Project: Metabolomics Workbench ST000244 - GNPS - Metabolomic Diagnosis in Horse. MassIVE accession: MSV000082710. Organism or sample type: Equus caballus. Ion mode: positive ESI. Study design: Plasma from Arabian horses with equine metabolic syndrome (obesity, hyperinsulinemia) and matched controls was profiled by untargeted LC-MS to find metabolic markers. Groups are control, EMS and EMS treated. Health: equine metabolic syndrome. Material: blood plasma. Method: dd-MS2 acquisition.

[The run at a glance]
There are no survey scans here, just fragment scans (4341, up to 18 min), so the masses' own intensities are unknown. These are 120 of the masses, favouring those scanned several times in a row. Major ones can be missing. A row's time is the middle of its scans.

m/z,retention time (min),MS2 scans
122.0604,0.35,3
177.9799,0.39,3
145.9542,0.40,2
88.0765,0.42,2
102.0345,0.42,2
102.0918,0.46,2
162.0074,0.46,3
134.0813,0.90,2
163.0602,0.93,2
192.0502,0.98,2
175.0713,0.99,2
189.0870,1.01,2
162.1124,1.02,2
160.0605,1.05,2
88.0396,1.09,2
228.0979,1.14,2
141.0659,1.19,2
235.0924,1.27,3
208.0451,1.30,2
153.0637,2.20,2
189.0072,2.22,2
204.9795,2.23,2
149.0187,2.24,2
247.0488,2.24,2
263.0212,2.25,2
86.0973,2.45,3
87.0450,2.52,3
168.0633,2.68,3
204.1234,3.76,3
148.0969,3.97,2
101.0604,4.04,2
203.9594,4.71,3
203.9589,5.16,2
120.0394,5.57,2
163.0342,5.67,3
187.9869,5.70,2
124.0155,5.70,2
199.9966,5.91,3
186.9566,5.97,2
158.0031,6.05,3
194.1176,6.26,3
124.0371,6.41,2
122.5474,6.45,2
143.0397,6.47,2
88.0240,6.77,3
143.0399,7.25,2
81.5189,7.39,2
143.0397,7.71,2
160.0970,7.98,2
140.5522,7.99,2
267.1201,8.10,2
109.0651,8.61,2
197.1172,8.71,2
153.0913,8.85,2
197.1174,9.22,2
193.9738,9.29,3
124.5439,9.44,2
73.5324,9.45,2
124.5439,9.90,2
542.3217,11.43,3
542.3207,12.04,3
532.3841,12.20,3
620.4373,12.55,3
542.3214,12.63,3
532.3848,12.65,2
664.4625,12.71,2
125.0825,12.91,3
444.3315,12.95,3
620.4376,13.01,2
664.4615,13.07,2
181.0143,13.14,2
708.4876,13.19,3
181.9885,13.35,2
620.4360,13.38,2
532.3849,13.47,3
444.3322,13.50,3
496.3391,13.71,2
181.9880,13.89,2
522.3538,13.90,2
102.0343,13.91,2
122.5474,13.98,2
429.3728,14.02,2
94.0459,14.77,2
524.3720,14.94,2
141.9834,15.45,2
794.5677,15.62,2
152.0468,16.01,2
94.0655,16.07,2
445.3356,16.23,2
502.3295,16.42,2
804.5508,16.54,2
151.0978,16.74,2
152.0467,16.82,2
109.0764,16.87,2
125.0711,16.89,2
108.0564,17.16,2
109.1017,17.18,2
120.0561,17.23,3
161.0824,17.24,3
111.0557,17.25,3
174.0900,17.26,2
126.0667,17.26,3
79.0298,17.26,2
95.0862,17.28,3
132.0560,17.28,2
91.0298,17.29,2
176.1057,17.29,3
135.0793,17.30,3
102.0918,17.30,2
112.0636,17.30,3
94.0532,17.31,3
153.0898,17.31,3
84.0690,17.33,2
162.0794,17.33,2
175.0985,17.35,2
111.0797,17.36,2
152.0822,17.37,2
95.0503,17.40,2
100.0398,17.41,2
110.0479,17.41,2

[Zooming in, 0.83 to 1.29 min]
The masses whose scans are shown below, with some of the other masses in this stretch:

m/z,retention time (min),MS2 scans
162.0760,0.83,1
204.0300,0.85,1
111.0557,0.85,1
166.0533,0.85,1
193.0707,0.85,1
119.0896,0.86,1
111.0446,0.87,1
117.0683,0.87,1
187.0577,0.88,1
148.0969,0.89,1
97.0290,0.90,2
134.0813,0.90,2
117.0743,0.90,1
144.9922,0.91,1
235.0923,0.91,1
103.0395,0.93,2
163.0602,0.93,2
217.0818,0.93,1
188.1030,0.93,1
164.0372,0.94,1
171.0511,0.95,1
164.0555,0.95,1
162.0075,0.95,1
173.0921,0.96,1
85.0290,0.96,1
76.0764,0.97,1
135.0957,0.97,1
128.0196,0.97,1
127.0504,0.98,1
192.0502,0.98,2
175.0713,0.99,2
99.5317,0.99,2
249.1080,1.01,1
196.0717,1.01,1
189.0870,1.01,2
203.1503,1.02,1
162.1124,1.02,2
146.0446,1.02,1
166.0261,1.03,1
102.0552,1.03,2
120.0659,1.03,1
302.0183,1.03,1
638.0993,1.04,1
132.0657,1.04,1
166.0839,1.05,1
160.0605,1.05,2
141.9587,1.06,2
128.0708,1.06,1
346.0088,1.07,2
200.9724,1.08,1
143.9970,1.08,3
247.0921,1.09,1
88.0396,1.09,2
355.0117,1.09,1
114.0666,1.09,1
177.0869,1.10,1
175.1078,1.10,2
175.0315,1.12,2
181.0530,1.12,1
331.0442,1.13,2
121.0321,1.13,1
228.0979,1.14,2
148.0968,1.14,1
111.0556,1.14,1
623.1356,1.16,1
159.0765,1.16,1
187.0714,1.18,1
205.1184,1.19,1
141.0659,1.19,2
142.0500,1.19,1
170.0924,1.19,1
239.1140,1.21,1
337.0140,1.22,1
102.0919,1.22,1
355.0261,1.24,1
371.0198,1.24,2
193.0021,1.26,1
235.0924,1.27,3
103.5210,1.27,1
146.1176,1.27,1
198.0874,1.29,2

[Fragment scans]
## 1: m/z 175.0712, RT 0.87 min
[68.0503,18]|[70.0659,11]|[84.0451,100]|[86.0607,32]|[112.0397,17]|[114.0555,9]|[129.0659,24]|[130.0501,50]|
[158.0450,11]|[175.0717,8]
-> Composition C6H11N2O4+; not identified further. Class: Carboxylic acids and derivatives.
Peaks: 68.0503 = C4H6N+; 70.0659 = C4H8N+; 84.0451 = C4H6NO+; 86.0607 = C4H8NO+; 112.0397 = C5H6NO2+; 114.0555 = C5H8NO2+; 129.0659 = C5H9N2O2+; 130.0501 = C5H8NO3+; 158.0450 = C6H8NO4+; 175.0717 = C6H11N2O4+ (precursor)

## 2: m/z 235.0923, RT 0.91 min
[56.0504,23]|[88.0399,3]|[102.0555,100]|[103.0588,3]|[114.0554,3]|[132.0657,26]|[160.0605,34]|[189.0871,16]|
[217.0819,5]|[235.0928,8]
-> Likely Ethylenediaminetriacetic acid, O=C(O)CNCCN(CC(=O)O)CC(=O)O (C8H14N2O6, [M+H]+). Class: Carboxylic acids and derivatives.
Chance of each structure for C8H14N2O6 [M+H]+: 71% Ethylenediaminetriacetic acid, O=C(O)CNCCN(CC(=O)O)CC(=O)O; 29% not listed
Peaks: 56.0504 = C3H6N+; 102.0555 = C4H8NO2+; 132.0657 = C5H10NO3+; 160.0605 = C6H10NO4+; 189.0871 = C7H13N2O4+; 217.0819 = C8H13N2O5+; 235.0928 = C8H15N2O6+ (precursor)

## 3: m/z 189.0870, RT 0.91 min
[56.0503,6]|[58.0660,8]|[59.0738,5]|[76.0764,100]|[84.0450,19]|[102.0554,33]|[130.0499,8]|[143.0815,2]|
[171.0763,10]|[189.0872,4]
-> Composition C7H13N2O4+; not identified further.
Peaks: 56.0503 = C3H6N+; 58.0660 = C3H8N+; 76.0764 = C3H10NO+; 84.0450 = C4H6NO+; 102.0554 = C4H8NO2+; 130.0499 = C5H8NO3+; 171.0763 = C7H11N2O3+; 189.0872 = C7H13N2O4+ (precursor)

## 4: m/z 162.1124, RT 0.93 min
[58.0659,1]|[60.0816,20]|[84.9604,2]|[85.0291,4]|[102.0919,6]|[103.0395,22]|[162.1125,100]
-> Composition C7H16NO3+; not identified further.
Peaks: 60.0816 = C3H10N+; 85.0291 = C4H5O2+; 102.0919 = C5H12NO+; 103.0395 = C4H7O3+; 162.1125 = C7H16NO3+ (precursor)

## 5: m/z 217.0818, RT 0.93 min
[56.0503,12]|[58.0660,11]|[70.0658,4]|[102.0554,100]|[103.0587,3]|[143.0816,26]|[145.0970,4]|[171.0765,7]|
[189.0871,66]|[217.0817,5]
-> Elutes with scan 2, and the two masses fit one molecule, C8H14N2O6, as [M+H]+ there and [M+H-H2O]+ here. That would make the ion C8H13N2O5+.
Chance of each structure: 19% 2-[4-(carboxymethyl)-3-oxopiperazin-1-yl]acetic acid, O=C(O)CN1CCN(CC(=O)O)C(=O)C1 as [M+H]+; 13% Ethylenediaminetriacetic acid, O=C(O)CNCCN(CC(=O)O)CC(=O)O as [M+H-H2O]+; 3% CC(C(=O)O)N1CC(C(=O)O)NCC1=O as [M+H]+ (in silico); 65% not listed
Peaks: 56.0503 = C3H6N+; 58.0660 = C3H8N+; 102.0554 = C4H8NO2+; 143.0816 = C6H11N2O2+; 145.0970 = C6H13N2O2+; 171.0765 = C7H11N2O3+; 189.0871 = C7H13N2O4+; 217.0817 = C8H13N2O5+ (precursor)

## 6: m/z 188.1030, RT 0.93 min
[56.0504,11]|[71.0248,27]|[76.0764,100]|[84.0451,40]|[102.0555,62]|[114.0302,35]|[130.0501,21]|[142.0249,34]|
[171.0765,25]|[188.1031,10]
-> Tentatively Glutamine, NC(=O)CCC(N)C(=O)O (C5H10N2O3, [M+CH3CN+H]+). Another ion of the same compound would help confirm this.
Peaks: 56.0504 = C3H6N+; 71.0248 = C2H3N2O+; 76.0764 = C3H10NO+; 84.0451 = C4H6NO+; 102.0555 = C4H8NO2+; 114.0302 = C3H4N3O2+; 130.0501 = C5H8NO3+; 171.0765 = C7H11N2O3+; 188.1031 = C7H14N3O3+ (precursor)

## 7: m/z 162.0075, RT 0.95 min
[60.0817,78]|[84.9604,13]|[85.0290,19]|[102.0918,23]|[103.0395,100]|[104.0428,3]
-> Fragments with one fitting formula: 85.0290 C4H5O2+.

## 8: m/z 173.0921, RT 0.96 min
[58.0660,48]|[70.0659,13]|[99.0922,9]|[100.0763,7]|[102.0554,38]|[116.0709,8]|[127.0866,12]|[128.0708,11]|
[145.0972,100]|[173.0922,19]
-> Likely formula C7H12N2O3 ([M+H]+, ion C7H13N2O3+). Class: Carboxylic acids and derivatives.
Chance of each structure for C7H12N2O3 [M+H]+: 9% 2-(4-methyl-3-oxopiperazin-1-yl)acetic acid, CN1CCN(CC(=O)O)CC1=O; 7% 2-(4-methyl-2-oxopiperazin-1-yl)acetic acid, CN1CCN(CC(=O)O)C(=O)C1; 7% 1,4-dimethyl-5-oxopiperazine-2-carboxylic acid, CN1CC(C(=O)O)N(C)CC1=O; 77% not listed
Peaks: 58.0660 = C3H8N+; 70.0659 = C4H8N+; 99.0922 = C5H11N2+; 100.0763 = C5H10NO+; 102.0554 = C4H8NO2+; 116.0709 = C5H10NO2+; 127.0866 = C6H11N2O+; 128.0708 = C6H10NO2+; 145.0972 = C6H13N2O2+; 173.0922 = C7H13N2O3+ (precursor)

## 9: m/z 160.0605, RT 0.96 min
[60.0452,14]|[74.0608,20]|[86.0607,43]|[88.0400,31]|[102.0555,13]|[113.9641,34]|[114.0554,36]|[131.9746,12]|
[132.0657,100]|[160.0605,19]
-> Composition C6H10NO4+; not identified further. Class: Carboxylic acids and derivatives. Possibly formed in the source.
Peaks: 60.0452 = C2H6NO+; 74.0608 = C3H8NO+; 86.0607 = C4H8NO+; 88.0400 = C3H6NO2+; 102.0555 = C4H8NO2+; 114.0554 = C5H8NO2+; 132.0657 = C5H10NO3+; 160.0605 = C6H10NO4+ (precursor)

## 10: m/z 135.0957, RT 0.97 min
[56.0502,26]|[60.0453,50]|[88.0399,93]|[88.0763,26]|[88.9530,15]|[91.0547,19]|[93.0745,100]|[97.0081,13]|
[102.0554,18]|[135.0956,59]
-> Unknown.

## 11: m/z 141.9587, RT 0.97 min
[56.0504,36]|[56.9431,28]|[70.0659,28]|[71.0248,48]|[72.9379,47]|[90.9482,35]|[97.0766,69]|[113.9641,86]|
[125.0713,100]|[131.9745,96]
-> Probably not a sample metabolite as such: iron adduct ion, FeC3H4NO2+. This scan alone may not settle the call.

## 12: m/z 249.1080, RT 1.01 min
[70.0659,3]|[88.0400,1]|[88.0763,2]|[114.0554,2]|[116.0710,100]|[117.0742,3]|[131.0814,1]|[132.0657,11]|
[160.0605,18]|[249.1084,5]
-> Likely formula C9H16N2O6 ([M+H]+, ion C9H17N2O6+). Class: Carboxylic acids and derivatives.
Chance of each structure for C9H16N2O6 [M+H]+: 49% 2-[2-[bis(carboxymethyl)amino]ethyl-methylamino]acetic acid, CN(CCN(CC(=O)O)CC(=O)O)CC(=O)O; 6% CC(NCCN(CC(=O)O)CC(=O)O)C(=O)O (in silico); 45% not listed
Peaks: 116.0710 = C5H10NO2+; 132.0657 = C5H10NO3+; 160.0605 = C6H10NO4+; 249.1084 = C9H17N2O6+ (precursor)

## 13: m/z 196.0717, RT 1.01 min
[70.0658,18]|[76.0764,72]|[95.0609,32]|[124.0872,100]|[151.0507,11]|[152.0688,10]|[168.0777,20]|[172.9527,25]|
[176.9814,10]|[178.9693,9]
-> Likely formula C8H9N3O3 ([M+H]+, ion C8H10N3O3+).
Peaks: 70.0658 = C4H8N+; 95.0609 = C5H7N2+; 124.0872 = C6H10N3+; 151.0507 = C7H7N2O2+; 168.0777 = C7H10N3O2+

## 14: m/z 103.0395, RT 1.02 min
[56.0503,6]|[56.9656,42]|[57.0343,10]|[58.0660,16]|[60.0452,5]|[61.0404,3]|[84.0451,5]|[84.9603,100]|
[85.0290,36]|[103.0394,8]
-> Likely formula C4H6O3 ([M+H]+, ion C4H7O3+). Much of the strong signal is not assigned to this ion.

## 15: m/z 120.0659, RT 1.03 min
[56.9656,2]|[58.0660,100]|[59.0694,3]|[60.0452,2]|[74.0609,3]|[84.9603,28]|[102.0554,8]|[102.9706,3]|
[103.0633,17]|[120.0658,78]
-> Composition C4H10NO3+; not identified further.
Chance of each structure for C4H9NO3 [M+H]+: 7% 2-hydroxy-N,N-dimethyl-2-oxoethanamine oxide, C[N+](C)([O-])CC(=O)O (in silico); 4% 2-[hydroxy(methyl)amino]propanoic acid, CC(C(=O)O)N(C)O (in silico); 89% not listed
Peaks: 58.0660 = C3H8N+; 102.0554 = C4H8NO2+; 120.0658 = C4H10NO3+ (precursor)

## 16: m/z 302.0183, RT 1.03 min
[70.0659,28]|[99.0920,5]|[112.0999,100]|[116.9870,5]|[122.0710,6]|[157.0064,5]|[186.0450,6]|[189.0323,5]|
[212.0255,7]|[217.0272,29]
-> Fragments with one fitting formula: 122.0710 C6H8N3+, 99.0920 C5H11N2+, 70.0659 C4H8N+.

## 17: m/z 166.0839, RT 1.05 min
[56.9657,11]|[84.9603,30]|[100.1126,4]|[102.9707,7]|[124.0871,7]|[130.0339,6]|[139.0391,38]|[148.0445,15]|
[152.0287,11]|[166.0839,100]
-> Fragments with one fitting formula: 124.0871 C6H10N3+.

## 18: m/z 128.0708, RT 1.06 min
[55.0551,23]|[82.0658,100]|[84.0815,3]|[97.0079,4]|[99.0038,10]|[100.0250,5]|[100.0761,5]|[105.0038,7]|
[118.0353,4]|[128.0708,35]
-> Composition C6H10NO2+; not identified further.
Peaks: 55.0551 = C4H7+; 82.0658 = C5H8N+; 100.0761 = C5H10NO+; 128.0708 = C6H10NO2+ (precursor)

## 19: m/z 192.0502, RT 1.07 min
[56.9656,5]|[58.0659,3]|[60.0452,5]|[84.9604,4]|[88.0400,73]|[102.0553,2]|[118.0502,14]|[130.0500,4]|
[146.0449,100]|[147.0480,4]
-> Likely Nitrilotriacetic acid, O=C(O)CN(CC(=O)O)CC(=O)O (C6H9NO6, [M+H]+). Class: Carboxylic acids and derivatives.
Chance of each structure for C6H9NO6 [M+H]+: 87% Nitrilotriacetic acid, O=C(O)CN(CC(=O)O)CC(=O)O; 13% not listed
Peaks: 60.0452 = C2H6NO+; 88.0400 = C3H6NO2+; 118.0502 = C4H8NO3+; 130.0500 = C5H8NO3+; 146.0449 = C5H8NO4+

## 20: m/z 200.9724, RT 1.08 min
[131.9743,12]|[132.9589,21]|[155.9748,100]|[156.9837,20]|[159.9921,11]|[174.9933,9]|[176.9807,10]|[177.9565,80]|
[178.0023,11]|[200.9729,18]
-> Likely inorganic or metal-containing ion.

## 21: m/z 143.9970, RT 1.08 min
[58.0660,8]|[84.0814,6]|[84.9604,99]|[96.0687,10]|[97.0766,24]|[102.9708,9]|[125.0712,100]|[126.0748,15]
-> Likely inorganic or metal-containing ion. This scan alone may not settle the call.

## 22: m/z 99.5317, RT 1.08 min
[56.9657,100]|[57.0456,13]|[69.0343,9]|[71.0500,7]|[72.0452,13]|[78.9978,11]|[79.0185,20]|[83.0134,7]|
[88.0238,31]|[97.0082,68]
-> No annotation.

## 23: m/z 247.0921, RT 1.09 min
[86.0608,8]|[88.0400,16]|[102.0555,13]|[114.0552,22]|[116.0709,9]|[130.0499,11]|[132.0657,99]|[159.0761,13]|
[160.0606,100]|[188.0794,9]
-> Composition C9H15N2O6+; not identified further. Class: Carboxylic acids and derivatives.
Chance of each structure: 17% O=C(O)CN(CO)CCN(CC(=O)O)CC(=O)O as [M+H-H2O]+; 6% C=[N+](CCN(CC(=O)O)CC(=O)O)CC(=O)O as [M]+; 77% not listed
Peaks: 86.0608 = C4H8NO+; 88.0400 = C3H6NO2+; 102.0555 = C4H8NO2+; 114.0552 = C5H8NO2+; 116.0709 = C5H10NO2+; 130.0499 = C5H8NO3+; 132.0657 = C5H10NO3+; 160.0606 = C6H10NO4+

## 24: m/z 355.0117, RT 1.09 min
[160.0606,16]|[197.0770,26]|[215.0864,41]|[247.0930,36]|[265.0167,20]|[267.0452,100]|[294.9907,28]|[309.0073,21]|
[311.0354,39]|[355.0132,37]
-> Neutral losses: CH2O2 to 309.0073, C2H4O2 to 294.9907.

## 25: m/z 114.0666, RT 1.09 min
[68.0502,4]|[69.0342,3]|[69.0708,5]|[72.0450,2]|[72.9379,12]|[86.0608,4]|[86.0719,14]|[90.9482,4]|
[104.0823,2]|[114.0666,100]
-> Likely formula C4H7N3O ([M+H]+, ion C4H8N3O+).

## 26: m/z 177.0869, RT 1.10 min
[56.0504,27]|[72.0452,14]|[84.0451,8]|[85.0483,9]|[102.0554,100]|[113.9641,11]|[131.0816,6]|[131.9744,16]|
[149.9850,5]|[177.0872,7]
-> Tentatively Ethylenediaminediacetic acid, O=C(O)CNCCNCC(=O)O (C6H12N2O4, [M+H]+). Class: Carboxylic acids and derivatives.
Chance of each structure for C6H12N2O4 [M+H]+: 68% Ethylenediaminediacetic acid, O=C(O)CNCCNCC(=O)O; 11% 2-[2-aminoethyl(carboxymethyl)amino]acetic acid, NCCN(CC(=O)O)CC(=O)O; 21% not listed
Peaks: 56.0504 = C3H6N+; 72.0452 = C3H6NO+; 84.0451 = C4H6NO+; 102.0554 = C4H8NO2+; 131.0816 = C5H11N2O2+; 177.0872 = C6H13N2O4+ (precursor)

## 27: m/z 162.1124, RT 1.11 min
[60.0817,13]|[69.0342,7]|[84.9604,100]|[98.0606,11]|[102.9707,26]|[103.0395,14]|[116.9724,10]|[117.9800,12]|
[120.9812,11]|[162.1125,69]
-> Composition C7H16NO3+; not identified further. Much of the strong signal is not assigned to this ion.

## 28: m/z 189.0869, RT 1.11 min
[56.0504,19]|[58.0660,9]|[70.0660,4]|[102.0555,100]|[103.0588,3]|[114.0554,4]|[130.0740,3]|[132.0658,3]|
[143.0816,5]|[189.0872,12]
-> Composition C7H13N2O4+; not identified further. Class: Carboxylic acids and derivatives. Possibly formed in the source.
Peaks: 56.0504 = C3H6N+; 58.0660 = C3H8N+; 102.0555 = C4H8NO2+; 143.0816 = C6H11N2O2+; 189.0872 = C7H13N2O4+ (precursor)

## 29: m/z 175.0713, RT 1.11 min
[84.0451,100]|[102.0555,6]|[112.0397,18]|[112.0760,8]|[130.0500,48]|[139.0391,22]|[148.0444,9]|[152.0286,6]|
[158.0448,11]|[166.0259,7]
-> Composition C6H11N2O4+; not identified further. Class: Carboxylic acids and derivatives.
Peaks: 84.0451 = C4H6NO+; 102.0555 = C4H8NO2+; 112.0397 = C5H6NO2+; 130.0500 = C5H8NO3+; 158.0448 = C6H8NO4+

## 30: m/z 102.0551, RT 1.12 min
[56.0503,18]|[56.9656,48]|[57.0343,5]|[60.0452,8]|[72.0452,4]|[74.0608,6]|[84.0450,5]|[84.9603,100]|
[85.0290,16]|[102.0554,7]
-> Likely formula C4H7NO2 ([M+H]+, ion C4H8NO2+). Much of the strong signal is not assigned to this ion.

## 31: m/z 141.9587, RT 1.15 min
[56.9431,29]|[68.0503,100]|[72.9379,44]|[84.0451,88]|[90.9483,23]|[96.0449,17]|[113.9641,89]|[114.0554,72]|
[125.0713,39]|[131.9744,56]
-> Probably not a sample metabolite as such: iron adduct ion, FeC3H4NO2+.

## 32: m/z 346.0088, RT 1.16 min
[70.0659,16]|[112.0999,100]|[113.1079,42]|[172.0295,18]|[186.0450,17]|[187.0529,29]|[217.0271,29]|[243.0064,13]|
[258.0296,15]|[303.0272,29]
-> Fragments with one fitting formula: 113.1079 C6H13N2+, 70.0659 C4H8N+.

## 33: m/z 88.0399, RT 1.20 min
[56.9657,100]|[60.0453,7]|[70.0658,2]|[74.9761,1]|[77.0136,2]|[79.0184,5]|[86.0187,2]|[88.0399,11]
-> Ion formula probably C3H6NO2+. Much of the strong signal is not assigned to this ion.

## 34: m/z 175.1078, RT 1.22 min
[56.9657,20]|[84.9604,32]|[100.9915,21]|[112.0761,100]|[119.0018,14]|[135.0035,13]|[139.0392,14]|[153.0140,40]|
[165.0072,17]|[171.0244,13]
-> Likely formula C7H14N2O3 ([M+H]+, ion C7H15N2O3+). Much of the strong signal is not assigned to this ion.

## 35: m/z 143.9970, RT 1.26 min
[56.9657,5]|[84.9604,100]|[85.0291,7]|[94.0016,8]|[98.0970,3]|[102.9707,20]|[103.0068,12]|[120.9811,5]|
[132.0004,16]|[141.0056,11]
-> Likely inorganic or metal-containing ion. This scan alone may not settle the call.

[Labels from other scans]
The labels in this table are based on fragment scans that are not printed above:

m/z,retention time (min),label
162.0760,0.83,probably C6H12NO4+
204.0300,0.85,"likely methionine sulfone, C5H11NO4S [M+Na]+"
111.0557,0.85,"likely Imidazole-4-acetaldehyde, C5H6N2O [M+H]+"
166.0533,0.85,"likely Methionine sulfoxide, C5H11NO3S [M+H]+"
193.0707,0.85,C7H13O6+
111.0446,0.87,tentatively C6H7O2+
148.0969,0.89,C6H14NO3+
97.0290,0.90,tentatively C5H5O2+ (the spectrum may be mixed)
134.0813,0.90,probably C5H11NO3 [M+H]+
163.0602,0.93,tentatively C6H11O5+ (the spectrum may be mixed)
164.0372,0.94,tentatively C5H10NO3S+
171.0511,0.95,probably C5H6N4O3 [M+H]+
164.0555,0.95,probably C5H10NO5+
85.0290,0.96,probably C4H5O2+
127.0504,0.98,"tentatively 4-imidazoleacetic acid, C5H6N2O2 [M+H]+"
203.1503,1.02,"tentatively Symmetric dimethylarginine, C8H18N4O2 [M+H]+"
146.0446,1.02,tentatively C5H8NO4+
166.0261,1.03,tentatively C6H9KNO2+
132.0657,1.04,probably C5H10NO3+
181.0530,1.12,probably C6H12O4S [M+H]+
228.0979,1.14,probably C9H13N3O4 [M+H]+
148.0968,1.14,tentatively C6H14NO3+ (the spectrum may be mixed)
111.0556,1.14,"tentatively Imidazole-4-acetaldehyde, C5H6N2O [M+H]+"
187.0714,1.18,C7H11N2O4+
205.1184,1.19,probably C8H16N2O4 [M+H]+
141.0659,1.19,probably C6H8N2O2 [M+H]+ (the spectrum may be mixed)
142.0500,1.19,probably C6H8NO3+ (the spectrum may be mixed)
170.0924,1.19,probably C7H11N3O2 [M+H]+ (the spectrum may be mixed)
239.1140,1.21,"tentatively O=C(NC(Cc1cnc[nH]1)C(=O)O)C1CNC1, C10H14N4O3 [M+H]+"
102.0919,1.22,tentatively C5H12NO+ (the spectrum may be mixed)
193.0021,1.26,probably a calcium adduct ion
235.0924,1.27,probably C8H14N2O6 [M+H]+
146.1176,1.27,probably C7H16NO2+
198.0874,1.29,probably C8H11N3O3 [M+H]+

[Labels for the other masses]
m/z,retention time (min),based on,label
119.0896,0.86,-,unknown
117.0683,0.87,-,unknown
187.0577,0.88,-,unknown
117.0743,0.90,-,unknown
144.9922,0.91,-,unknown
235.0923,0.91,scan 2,"likely Ethylenediaminetriacetic acid, C8H14N2O6 [M+H]+"
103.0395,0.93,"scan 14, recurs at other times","probably C4H6O3 [M+H]+ (the spectrum may be mixed) (perhaps background, or a peak's tail)"
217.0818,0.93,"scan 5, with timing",probably [M+H-H2O]+ of the molecule that gives 235.0923 (likely Ethylenediaminetriacetic acid)
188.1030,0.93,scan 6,"tentatively Glutamine, C5H10N2O3 [M+CH3CN+H]+"
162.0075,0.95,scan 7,unknown
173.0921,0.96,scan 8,probably C7H12N2O3 [M+H]+
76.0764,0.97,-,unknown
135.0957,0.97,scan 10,unknown
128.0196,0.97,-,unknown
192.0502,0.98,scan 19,"likely Nitrilotriacetic acid, C6H9NO6 [M+H]+, usually a lab contaminant"
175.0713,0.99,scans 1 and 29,C6H11N2O4+
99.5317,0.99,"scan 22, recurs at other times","unknown (perhaps background, or a peak's tail)"
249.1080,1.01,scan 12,probably C9H16N2O6 [M+H]+
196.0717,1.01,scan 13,probably C8H9N3O3 [M+H]+
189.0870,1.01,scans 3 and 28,C7H13N2O4+
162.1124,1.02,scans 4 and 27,C7H16NO3+
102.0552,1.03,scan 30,probably C4H7NO2 [M+H]+ (the spectrum may be mixed)
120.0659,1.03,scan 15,C4H10NO3+
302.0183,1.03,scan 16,unknown
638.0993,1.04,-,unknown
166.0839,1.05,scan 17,unknown
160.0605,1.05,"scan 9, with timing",probably [M+H-NH3]+ of the molecule that gives 177.0869 (tentatively Ethylenediaminediacetic acid)
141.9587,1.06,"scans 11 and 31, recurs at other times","probably an iron adduct ion (perhaps background, or a peak's tail)"
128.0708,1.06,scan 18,C6H10NO2+
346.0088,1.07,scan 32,unknown
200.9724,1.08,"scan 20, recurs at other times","probably an inorganic or metal-containing ion (perhaps background, or a peak's tail)"
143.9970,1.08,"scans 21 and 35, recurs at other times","probably an inorganic or metal-containing ion (perhaps background, or a peak's tail)"
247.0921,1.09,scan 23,C9H15N2O6+
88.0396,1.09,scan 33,tentatively C3H6NO2+ (the spectrum may be mixed)
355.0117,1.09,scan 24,unknown
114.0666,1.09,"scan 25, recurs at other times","probably C4H7N3O [M+H]+ (perhaps background, or a peak's tail)"
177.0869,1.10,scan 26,"tentatively Ethylenediaminediacetic acid, C6H12N2O4 [M+H]+"
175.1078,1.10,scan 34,probably C7H14N2O3 [M+H]+ (the spectrum may be mixed)
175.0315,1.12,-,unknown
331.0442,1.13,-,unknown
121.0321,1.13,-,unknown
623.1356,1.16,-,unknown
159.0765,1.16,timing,probably [M+H-H2O]+ of the molecule that gives 177.0869 (tentatively Ethylenediaminediacetic acid)
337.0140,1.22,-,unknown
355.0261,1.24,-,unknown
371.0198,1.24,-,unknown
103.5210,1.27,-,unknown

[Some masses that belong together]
- At 0.91 min, 2 masses probably come from one molecule, likely Ethylenediaminetriacetic acid (C8H14N2O6): 235.0923 [M+H]+ and 217.0818 [M+H-H2O]+.
- At 1.10 min, 3 masses probably come from one molecule, tentatively Ethylenediaminediacetic acid (C6H12N2O4): 177.0869 [M+H]+, 159.0765 [M+H-H2O]+ and 160.0605 [M+H-NH3]+.